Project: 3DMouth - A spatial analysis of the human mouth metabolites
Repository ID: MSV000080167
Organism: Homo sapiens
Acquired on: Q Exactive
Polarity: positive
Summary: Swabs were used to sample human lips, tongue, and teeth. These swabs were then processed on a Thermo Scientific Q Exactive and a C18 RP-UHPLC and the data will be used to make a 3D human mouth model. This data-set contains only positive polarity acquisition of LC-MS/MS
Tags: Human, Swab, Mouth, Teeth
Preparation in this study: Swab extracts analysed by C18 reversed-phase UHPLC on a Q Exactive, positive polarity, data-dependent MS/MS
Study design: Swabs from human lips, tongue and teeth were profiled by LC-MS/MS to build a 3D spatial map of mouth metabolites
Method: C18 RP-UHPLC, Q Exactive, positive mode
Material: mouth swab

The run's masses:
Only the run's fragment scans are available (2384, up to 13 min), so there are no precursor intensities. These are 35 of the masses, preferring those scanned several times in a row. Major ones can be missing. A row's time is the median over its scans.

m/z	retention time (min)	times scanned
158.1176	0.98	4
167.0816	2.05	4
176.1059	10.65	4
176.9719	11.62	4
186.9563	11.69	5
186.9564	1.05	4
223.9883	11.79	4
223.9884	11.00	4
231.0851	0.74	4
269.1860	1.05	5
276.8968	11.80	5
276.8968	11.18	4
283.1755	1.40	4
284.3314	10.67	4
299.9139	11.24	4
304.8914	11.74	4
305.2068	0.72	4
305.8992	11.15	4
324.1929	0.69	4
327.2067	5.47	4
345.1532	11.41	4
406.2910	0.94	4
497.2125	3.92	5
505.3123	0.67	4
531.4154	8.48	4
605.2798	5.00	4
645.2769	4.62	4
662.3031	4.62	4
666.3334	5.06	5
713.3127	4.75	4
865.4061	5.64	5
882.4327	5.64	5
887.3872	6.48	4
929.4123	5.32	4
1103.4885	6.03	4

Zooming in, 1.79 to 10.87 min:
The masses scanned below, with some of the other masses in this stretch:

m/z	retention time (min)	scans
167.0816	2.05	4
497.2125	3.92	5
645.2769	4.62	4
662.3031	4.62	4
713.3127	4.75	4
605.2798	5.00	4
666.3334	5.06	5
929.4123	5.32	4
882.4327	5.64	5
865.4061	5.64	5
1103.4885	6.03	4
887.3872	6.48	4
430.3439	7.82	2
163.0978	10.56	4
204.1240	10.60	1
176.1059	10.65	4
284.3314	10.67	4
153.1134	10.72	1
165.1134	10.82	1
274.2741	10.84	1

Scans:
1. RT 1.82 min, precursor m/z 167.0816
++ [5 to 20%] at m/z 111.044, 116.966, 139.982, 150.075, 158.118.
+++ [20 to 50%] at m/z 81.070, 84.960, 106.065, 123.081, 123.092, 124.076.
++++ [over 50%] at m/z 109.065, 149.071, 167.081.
Likely formula C8H10N2O2 ([M+H]+, ion C8H11N2O2+).
Possible structures for C8H10N2O2 [M+H]+ (probability): (3-amino-4-methylphenyl)carbamic acid, Cc1ccc(NC(=O)O)cc1N: 0.10 | not listed: 0.90
Peak formulas, by exact mass: 167.081: precursor | 149.071: C8H9N2O+ | 124.076: C7H10NO+ | 123.092: C7H11N2+ | 111.044: C6H7O2+ | 109.065: C7H9O+ | 106.065: C7H8N+ | 81.070: C6H9+

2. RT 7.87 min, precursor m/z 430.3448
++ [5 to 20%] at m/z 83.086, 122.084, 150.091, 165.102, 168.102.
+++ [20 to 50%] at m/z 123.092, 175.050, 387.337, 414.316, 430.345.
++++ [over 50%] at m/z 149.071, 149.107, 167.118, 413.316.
Best ion formula, uncertain: C26H44N3O2+.
Peak formulas, by exact mass: 430.345: precursor | 414.316: C25H40N3O2+ | 413.316: C26H41N2O2+ | 387.337: C25H43N2O+ | 175.050: C9H7N2O2+ | 168.102: C9H14NO2+ | 167.118: C9H15N2O+ | 165.102: C9H13N2O+ | 150.091: C9H12NO+ | 149.107: C9H13N2+ | 149.071: C8H9N2O+ | 123.092: C7H11N2+ | 83.086: C6H11+

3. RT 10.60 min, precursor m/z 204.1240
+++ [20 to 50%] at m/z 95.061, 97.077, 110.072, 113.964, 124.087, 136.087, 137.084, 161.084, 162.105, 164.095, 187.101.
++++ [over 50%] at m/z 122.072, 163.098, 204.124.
Ion formula C10H14N5+; adduct and structure open.
Peak formulas, by exact mass: 204.124: precursor | 164.095: C7H10N5+ | 163.098: C8H11N4+ | 162.105: C9H12N3+ | 161.084: C8H9N4+ | 137.084: C6H9N4+ | 136.087: C7H10N3+ | 124.087: C6H10N3+ | 122.072: C6H8N3+ | 110.072: C5H8N3+ | 97.077: C5H9N2+ | 95.061: C5H7N2+

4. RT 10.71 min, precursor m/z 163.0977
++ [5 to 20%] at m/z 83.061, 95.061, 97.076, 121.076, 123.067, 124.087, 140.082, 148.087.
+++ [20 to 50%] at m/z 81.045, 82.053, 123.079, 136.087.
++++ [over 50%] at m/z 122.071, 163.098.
Ion formula C8H11N4+; adduct and structure open.
Peak formulas, by exact mass: 163.098: precursor | 136.087: C7H10N3+ | 124.087: C6H10N3+ | 123.067: C5H7N4+ | 122.071: C6H8N3+ | 121.076: C7H9N2+ | 97.076: C5H9N2+ | 95.061: C5H7N2+ | 83.061: C4H7N2+ | 81.045: C4H5N2+

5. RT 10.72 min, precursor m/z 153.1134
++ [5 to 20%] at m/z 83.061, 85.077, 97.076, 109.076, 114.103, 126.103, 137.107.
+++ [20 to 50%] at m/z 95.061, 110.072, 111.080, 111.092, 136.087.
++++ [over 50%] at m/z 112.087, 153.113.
Ion formula C7H13N4+; adduct and structure open.
Peak formulas, by exact mass: 153.113: precursor | 136.087: C7H10N3+ | 126.103: C6H12N3+ | 114.103: C5H12N3+ | 112.087: C5H10N3+ | 111.092: C6H11N2+ | 110.072: C5H8N3+ | 109.076: C6H9N2+ | 97.076: C5H9N2+ | 95.061: C5H7N2+ | 85.077: C4H9N2+ | 83.061: C4H7N2+

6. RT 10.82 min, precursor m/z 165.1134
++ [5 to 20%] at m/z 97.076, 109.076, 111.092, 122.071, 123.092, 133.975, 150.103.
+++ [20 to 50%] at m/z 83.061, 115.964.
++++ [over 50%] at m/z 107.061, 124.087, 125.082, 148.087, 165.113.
Ion formula C8H13N4+; adduct and structure open.
Peak formulas, by exact mass: 165.113: precursor | 148.087: C8H10N3+ | 125.082: C5H9N4+ | 124.087: C6H10N3+ | 123.092: C7H11N2+ | 122.071: C6H8N3+ | 111.092: C6H11N2+ | 109.076: C6H9N2+ | 107.061: C6H7N2+ | 97.076: C5H9N2+ | 83.061: C4H7N2+

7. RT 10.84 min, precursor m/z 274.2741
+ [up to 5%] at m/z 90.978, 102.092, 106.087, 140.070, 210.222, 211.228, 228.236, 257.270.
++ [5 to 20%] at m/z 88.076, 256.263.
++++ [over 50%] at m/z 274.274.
Formula C16H35NO2 ([M+H]+), rings plus double bonds: 0. No structure assigned.
Peak formulas, by exact mass: 274.274: precursor | 256.263: C16H34NO+ | 210.222: C14H28N+ | 106.087: C4H12NO2+ | 102.092: C5H12NO+ | 88.076: C4H10NO+

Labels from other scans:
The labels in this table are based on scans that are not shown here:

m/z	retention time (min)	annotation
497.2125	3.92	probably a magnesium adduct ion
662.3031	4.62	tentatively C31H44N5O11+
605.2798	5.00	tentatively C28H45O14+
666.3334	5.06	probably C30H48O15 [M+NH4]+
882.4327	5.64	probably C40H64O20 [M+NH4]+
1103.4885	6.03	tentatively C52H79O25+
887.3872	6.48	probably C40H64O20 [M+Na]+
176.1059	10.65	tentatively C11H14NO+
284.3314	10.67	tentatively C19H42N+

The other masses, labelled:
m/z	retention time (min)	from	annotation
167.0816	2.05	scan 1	probably C8H10N2O2 [M+H]+
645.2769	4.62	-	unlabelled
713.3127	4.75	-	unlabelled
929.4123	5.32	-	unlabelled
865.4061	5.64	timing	probably [M+H]+ of the molecule that gives 882.4327 (C40H64O20)
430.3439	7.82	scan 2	tentatively C26H44N3O2+
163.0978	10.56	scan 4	C8H11N4+
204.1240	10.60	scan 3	C10H14N5+
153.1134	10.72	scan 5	C7H13N4+
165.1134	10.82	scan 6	C8H13N4+
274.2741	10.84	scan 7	probably C16H35NO2 [M+H]+

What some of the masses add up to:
- At 5.64 min, 2 masses probably come from one molecule, C40H64O20: 882.4327 [M+NH4]+ and 865.4061 [M+H]+.